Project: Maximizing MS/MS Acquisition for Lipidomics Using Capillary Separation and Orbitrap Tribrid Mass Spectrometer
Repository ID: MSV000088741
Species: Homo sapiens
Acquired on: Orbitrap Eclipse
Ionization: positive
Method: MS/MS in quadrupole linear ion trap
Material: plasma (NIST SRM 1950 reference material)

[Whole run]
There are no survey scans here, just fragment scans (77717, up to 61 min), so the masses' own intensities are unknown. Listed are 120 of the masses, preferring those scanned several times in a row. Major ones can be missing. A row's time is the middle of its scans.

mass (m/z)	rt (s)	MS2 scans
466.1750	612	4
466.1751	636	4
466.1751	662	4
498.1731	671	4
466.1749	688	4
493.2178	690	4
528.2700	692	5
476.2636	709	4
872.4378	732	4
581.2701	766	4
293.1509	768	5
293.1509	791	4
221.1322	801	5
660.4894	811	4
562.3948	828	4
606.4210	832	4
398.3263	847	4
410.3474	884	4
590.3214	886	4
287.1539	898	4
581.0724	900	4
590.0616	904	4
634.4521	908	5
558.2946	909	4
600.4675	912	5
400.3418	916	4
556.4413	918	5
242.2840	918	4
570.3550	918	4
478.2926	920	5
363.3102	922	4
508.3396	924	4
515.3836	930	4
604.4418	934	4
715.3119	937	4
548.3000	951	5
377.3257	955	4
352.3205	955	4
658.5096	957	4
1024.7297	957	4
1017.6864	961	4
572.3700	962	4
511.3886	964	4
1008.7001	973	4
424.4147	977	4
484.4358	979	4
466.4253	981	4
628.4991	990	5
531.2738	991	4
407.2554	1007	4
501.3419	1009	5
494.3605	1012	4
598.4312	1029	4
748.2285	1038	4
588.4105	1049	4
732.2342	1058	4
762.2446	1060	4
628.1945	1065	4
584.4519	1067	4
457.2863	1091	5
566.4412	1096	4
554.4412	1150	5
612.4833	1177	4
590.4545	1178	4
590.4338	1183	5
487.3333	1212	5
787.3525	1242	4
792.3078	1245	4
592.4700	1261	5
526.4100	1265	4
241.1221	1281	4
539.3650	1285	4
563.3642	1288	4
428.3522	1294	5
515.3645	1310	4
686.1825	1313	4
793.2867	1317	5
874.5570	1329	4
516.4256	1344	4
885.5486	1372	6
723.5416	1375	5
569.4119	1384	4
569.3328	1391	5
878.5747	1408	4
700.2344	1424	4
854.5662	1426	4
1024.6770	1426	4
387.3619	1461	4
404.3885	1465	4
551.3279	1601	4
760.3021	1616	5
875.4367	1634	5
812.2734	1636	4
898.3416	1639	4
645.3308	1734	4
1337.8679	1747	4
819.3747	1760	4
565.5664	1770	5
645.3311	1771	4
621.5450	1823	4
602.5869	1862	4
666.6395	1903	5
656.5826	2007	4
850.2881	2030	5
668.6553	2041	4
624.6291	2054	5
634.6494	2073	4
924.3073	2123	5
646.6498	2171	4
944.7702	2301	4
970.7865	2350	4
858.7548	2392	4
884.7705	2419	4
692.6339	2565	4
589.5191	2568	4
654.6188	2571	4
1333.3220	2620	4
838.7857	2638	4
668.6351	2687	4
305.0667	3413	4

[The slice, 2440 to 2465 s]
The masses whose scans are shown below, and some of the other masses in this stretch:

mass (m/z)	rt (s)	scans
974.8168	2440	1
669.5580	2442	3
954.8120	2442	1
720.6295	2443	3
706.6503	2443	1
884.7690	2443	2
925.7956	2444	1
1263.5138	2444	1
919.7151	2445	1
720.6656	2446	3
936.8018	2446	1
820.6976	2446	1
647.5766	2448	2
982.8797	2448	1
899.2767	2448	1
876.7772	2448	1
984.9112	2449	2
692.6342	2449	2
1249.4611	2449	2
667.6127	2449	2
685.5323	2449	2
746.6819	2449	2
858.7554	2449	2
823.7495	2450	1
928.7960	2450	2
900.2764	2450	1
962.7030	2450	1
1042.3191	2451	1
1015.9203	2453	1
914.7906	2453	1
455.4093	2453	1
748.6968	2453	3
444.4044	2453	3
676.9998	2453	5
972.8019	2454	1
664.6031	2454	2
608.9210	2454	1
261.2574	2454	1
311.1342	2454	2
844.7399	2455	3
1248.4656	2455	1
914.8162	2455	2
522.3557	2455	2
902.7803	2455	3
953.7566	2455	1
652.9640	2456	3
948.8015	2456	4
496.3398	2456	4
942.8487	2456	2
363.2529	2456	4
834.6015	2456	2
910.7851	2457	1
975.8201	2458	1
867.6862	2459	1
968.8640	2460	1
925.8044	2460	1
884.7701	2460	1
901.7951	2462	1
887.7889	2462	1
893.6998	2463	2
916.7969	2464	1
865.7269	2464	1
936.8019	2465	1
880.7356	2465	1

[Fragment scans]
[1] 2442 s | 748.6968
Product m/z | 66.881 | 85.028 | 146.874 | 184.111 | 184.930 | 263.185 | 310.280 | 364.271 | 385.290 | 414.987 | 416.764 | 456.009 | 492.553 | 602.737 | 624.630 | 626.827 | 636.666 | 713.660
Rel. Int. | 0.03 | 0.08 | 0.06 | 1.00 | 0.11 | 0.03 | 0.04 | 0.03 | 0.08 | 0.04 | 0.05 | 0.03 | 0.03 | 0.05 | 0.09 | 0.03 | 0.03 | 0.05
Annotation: Ion formula probably C51H90NO2+. Estimated probability 0.64.
Assigned peaks: m/z 85.028 C4H5O2+; m/z 184.111 C13H14N+; m/z 713.660 C51H85O+ (loss of H2O + NH3)

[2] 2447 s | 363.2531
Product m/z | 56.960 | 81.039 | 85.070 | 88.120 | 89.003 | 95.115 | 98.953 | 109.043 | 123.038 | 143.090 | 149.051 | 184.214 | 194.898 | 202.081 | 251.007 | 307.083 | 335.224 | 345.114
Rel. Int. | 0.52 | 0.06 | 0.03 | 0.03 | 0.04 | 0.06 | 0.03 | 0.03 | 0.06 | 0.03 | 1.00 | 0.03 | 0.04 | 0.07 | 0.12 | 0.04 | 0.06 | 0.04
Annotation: Ion formula probably C22H35O4+. Much of the strong signal is not assigned to this ion.

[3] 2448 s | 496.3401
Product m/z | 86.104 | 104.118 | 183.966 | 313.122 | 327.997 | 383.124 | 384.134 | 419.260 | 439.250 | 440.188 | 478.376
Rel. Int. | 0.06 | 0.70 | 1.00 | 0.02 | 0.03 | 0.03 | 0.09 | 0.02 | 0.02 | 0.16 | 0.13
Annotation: Ion formula C24H51NO7P+; adduct and structure open. This scan alone may not settle the call. Much of the strong signal is not assigned to this ion.

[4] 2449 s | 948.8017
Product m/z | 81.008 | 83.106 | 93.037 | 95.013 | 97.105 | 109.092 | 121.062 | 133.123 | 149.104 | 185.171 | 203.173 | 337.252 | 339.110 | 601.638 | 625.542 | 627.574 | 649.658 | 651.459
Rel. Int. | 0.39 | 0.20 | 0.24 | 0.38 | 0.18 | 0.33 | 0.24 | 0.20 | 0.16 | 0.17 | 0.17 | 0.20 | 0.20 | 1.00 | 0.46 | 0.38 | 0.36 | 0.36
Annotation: Ion formula probably C61H106NO6+.

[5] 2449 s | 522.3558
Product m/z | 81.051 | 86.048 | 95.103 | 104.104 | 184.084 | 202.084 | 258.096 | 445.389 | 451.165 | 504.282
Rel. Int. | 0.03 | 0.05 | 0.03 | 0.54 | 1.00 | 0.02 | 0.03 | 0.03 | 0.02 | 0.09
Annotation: Ion formula probably C26H53NO7P+. Much of the strong signal is not assigned to this ion.

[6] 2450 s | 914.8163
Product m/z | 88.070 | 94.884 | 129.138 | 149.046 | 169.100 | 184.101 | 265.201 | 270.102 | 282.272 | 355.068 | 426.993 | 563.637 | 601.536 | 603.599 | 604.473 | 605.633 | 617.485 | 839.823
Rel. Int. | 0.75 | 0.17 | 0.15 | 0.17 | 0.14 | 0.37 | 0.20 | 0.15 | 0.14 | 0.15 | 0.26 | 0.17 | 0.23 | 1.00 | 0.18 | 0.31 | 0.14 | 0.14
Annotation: Ion formula probably C58H108NO6+. Much of the strong signal is not assigned to this ion.

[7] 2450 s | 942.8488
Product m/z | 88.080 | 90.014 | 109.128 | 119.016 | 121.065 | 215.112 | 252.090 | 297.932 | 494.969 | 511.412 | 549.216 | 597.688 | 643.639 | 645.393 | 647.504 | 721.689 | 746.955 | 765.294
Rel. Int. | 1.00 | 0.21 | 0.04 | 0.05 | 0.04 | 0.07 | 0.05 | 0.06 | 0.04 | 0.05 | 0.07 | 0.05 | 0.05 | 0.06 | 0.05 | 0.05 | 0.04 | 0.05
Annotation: Ion formula C60H112NO6+; adduct and structure open. Much of the strong signal is not assigned to this ion.

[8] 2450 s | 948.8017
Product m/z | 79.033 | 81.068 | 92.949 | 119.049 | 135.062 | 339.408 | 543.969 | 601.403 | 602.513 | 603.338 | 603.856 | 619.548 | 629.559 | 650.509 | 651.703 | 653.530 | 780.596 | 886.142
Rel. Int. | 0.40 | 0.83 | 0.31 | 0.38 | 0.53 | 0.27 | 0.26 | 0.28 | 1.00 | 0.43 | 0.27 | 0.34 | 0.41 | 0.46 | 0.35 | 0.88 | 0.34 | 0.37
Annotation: Ion formula C61H106NO6+; adduct and structure open. Much of the strong signal is not assigned to this ion.

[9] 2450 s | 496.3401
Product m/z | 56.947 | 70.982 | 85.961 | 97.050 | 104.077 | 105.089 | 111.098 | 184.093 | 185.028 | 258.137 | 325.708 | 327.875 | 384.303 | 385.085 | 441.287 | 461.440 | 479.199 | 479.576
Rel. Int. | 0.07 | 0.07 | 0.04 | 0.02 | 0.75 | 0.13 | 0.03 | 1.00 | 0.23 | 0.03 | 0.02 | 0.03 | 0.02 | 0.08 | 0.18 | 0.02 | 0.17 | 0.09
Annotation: Ion formula C24H51NO7P+; adduct and structure open. This scan alone may not settle the call. Much of the strong signal is not assigned to this ion.

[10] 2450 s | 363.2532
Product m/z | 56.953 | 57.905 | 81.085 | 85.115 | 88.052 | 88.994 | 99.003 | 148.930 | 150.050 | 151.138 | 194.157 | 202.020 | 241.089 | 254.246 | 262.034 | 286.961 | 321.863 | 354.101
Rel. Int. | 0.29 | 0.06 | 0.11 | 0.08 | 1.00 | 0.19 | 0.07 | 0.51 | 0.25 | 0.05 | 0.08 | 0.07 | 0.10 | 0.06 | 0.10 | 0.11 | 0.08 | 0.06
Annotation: Ion formula probably C22H35O4+. Much of the strong signal is not assigned to this ion.

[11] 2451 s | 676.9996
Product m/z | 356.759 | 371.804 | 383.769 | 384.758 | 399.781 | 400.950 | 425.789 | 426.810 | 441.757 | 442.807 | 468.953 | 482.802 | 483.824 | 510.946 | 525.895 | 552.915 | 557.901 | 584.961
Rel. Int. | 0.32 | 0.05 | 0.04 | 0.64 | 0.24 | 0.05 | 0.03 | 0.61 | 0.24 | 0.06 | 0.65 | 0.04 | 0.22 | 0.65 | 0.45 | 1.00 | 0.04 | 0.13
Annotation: Likely inorganic or metal-containing ion. Estimated probability 0.65.

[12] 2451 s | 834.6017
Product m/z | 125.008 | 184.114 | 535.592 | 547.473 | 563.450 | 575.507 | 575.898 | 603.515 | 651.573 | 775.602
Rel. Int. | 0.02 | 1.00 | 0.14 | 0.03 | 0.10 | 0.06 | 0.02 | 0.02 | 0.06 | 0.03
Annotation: Ion formula probably C48H85NO8P+. Much of the strong signal is not assigned to this ion.

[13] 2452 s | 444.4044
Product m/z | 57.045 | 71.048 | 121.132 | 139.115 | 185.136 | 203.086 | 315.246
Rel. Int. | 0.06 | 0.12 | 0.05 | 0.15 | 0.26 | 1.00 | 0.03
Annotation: Ion formula probably C26H54NO4+. This scan alone may not settle the call.

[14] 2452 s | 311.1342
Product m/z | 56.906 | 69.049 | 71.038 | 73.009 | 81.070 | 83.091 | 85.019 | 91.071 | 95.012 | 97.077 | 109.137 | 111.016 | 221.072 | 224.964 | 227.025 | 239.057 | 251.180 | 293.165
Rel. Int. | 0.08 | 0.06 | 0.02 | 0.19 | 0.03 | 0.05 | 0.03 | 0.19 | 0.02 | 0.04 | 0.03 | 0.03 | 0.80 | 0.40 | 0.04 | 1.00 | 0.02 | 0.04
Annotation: Likely siloxane background ion. This scan alone may not settle the call. Estimated probability 0.93.

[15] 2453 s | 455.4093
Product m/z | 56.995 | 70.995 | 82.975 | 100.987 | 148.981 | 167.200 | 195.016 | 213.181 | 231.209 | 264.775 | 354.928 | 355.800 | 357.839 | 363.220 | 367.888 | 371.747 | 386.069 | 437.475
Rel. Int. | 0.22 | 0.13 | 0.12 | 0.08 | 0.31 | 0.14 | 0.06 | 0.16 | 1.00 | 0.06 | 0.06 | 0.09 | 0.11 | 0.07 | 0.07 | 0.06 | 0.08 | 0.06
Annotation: Ion formula probably C28H55O4+.

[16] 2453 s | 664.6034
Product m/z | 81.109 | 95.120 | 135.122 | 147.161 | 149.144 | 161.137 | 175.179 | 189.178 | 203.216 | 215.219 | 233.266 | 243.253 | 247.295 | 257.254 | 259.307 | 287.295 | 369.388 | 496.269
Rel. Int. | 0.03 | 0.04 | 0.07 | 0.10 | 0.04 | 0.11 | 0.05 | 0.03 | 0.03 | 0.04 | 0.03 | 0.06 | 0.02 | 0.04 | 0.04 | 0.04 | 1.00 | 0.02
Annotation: Ion formula probably C45H78NO2+. This scan alone may not settle the call. Much of the strong signal is not assigned to this ion.

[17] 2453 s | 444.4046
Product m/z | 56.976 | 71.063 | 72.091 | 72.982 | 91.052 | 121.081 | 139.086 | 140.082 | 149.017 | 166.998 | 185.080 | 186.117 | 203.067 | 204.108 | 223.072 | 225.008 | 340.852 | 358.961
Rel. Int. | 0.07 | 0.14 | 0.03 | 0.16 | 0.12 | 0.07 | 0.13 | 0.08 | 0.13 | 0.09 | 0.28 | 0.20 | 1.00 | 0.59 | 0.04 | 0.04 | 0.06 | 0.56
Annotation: Ion formula probably C26H54NO4+. Much of the strong signal is not assigned to this ion.

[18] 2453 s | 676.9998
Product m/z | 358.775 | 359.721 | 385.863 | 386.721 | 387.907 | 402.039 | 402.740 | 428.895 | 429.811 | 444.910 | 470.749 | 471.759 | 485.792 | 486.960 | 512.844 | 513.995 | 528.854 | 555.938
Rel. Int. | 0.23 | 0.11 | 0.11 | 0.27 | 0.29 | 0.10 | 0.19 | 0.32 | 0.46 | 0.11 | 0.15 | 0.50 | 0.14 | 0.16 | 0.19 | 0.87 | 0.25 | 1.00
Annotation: Likely inorganic or metal-containing ion. Estimated probability 0.65.

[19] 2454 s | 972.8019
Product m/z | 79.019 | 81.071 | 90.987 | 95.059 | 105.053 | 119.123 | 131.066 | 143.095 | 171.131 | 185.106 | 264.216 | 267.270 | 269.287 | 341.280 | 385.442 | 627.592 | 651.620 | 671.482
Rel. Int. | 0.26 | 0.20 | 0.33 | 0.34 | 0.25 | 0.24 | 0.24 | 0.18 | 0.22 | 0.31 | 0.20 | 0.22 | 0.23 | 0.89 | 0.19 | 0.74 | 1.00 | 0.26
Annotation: Ion formula probably C63H106NO6+.

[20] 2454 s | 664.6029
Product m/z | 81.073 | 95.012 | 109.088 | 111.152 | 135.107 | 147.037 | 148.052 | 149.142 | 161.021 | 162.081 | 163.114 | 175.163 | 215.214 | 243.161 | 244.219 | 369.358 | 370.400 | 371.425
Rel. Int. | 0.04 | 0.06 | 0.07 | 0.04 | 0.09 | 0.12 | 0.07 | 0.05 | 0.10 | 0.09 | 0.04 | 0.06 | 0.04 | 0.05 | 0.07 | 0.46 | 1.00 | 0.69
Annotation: Ion formula probably C45H78NO2+.

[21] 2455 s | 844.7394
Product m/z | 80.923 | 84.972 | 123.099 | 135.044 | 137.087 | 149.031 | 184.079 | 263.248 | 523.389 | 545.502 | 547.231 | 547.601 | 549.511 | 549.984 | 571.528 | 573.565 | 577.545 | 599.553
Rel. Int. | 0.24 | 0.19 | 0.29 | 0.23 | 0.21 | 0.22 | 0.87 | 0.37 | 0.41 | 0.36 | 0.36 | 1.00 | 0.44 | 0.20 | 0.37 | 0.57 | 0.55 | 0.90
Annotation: Ion formula probably C53H98NO6+.

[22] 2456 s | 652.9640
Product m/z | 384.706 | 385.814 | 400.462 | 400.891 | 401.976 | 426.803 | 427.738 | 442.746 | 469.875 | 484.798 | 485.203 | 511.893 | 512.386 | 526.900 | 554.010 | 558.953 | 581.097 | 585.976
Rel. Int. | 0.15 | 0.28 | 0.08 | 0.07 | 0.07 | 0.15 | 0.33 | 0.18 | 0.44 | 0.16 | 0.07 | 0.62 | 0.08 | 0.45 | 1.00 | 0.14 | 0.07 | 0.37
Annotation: Likely inorganic or metal-containing ion. Estimated probability 0.65.

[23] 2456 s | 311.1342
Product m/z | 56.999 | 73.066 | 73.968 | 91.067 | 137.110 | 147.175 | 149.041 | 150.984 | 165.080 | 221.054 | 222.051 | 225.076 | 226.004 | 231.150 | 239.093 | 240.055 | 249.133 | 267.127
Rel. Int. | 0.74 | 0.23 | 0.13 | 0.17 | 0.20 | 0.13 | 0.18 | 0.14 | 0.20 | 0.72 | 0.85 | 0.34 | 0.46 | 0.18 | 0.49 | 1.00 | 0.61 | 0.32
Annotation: Likely siloxane background ion. This scan alone may not settle the call. Estimated probability 0.93.

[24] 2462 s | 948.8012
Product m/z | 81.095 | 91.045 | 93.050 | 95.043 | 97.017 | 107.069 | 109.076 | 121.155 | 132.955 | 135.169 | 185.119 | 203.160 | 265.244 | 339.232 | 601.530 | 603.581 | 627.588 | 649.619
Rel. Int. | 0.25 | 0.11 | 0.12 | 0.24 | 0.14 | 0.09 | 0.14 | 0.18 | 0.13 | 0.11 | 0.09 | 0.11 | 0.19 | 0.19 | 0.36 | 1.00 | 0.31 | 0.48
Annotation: Ion formula probably C61H106NO6+.

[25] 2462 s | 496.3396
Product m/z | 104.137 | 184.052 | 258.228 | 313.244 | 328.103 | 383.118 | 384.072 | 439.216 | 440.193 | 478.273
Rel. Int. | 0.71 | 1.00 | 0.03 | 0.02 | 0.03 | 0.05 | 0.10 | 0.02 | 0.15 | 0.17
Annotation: Ion formula probably C24H51NO7P+.

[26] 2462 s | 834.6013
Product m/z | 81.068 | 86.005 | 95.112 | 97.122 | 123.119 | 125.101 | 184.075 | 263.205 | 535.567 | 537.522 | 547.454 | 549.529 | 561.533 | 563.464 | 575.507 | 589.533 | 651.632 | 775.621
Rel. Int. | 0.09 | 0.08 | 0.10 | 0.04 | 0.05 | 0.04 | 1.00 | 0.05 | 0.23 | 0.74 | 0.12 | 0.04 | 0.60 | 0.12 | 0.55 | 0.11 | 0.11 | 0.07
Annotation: Likely formula C48H84NO8P ([M+H]+, ion C48H85NO8P+). Estimated probability 0.81. Class: Glycerophospholipids.
Assigned peaks: m/z 184.075 C12H10NO+; m/z 537.522 C35H69O3+; m/z 563.464 C35H63O5+; m/z 589.533 C42H69O+

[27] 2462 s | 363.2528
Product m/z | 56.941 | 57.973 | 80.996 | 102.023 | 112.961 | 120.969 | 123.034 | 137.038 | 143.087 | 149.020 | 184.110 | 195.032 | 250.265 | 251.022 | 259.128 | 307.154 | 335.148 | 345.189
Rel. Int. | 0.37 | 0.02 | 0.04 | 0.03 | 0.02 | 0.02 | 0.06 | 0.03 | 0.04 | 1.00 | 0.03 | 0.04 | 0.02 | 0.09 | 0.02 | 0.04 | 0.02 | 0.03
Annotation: Ion formula probably C22H35O4+. Much of the strong signal is not assigned to this ion.

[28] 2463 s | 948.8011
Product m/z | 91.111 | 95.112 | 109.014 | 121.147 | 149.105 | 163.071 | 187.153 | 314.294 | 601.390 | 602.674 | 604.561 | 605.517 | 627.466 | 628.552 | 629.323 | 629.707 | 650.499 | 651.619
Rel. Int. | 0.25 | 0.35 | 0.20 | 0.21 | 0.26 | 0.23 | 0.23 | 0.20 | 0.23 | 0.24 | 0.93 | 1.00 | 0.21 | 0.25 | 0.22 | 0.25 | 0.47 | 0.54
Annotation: Ion formula probably C61H106NO6+.

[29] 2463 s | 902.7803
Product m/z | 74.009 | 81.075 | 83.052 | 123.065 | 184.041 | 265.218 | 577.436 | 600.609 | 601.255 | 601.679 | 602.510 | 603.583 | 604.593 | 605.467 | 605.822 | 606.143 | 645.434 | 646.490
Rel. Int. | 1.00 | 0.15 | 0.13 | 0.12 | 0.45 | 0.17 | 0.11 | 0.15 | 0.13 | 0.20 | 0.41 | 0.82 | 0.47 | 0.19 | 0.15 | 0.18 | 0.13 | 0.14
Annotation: Ion formula probably C56H104NO7+. Another ion of the same compound would help confirm this.

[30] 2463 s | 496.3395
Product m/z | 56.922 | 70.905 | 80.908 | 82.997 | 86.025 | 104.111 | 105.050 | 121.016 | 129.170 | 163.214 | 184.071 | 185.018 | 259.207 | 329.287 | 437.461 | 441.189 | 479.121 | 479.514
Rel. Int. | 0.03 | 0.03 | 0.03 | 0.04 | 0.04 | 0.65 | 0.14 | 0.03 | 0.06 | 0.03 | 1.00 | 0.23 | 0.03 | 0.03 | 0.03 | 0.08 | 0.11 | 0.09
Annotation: Ion formula C24H51NO7P+; adduct and structure open. Much of the strong signal is not assigned to this ion.

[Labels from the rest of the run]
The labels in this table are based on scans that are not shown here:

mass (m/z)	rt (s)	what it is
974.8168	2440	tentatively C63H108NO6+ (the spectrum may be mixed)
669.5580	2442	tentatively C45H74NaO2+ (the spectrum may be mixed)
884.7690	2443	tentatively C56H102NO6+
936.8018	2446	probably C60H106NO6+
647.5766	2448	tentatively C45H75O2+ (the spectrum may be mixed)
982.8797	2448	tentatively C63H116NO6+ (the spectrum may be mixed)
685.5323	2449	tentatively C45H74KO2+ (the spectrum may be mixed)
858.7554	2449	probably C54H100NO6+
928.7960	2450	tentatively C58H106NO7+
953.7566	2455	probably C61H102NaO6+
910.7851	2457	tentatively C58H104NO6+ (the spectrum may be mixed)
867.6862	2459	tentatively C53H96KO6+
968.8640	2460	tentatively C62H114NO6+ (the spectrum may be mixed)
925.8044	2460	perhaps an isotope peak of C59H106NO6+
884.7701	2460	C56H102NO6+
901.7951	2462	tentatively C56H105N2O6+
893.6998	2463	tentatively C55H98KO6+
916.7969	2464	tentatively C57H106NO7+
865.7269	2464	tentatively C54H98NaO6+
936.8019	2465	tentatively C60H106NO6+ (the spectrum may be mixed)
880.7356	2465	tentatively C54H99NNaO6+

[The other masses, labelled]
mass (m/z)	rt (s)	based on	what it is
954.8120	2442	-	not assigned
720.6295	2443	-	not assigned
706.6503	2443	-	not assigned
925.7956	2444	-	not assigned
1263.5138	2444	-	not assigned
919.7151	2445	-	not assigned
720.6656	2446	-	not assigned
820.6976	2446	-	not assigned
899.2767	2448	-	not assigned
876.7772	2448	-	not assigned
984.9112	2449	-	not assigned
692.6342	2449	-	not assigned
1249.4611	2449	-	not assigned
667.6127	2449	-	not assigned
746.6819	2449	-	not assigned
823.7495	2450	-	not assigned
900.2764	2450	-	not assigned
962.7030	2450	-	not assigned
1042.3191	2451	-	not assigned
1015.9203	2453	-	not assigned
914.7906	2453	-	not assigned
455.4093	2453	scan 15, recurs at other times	tentatively C28H55O4+ (perhaps background, or a peak's tail)
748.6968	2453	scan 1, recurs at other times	tentatively C51H90NO2+ (perhaps background, or a peak's tail)
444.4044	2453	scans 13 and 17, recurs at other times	tentatively C26H54NO4+ (perhaps background, or a peak's tail)
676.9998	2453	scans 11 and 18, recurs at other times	probably an inorganic or metal-containing ion (perhaps background, or a peak's tail)
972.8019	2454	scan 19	tentatively C63H106NO6+
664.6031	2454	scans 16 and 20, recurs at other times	tentatively C45H78NO2+ (the spectrum may be mixed) (perhaps background, or a peak's tail)
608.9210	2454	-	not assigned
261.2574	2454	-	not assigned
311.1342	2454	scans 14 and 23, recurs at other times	probably a siloxane background ion (perhaps background, or a peak's tail)
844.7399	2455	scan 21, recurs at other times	tentatively C53H98NO6+ (perhaps background, or a peak's tail)
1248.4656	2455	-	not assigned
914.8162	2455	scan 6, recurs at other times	tentatively C58H108NO6+ (the spectrum may be mixed) (perhaps background, or a peak's tail)
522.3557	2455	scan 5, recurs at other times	tentatively C26H53NO7P+ (the spectrum may be mixed) (perhaps background, or a peak's tail)
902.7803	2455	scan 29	tentatively C56H104NO7+
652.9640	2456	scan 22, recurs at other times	probably an inorganic or metal-containing ion (perhaps background, or a peak's tail)
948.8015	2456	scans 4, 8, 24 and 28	tentatively C61H106NO6+
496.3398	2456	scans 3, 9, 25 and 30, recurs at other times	probably C24H51NO7P+ (the spectrum may be mixed) (perhaps background, or a peak's tail)
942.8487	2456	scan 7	probably C60H112NO6+ (the spectrum may be mixed)
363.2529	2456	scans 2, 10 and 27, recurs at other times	tentatively C22H35O4+ (the spectrum may be mixed) (perhaps background, or a peak's tail)
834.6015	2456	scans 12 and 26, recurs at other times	probably C48H84NO8P [M+H]+ (perhaps background, or a peak's tail)
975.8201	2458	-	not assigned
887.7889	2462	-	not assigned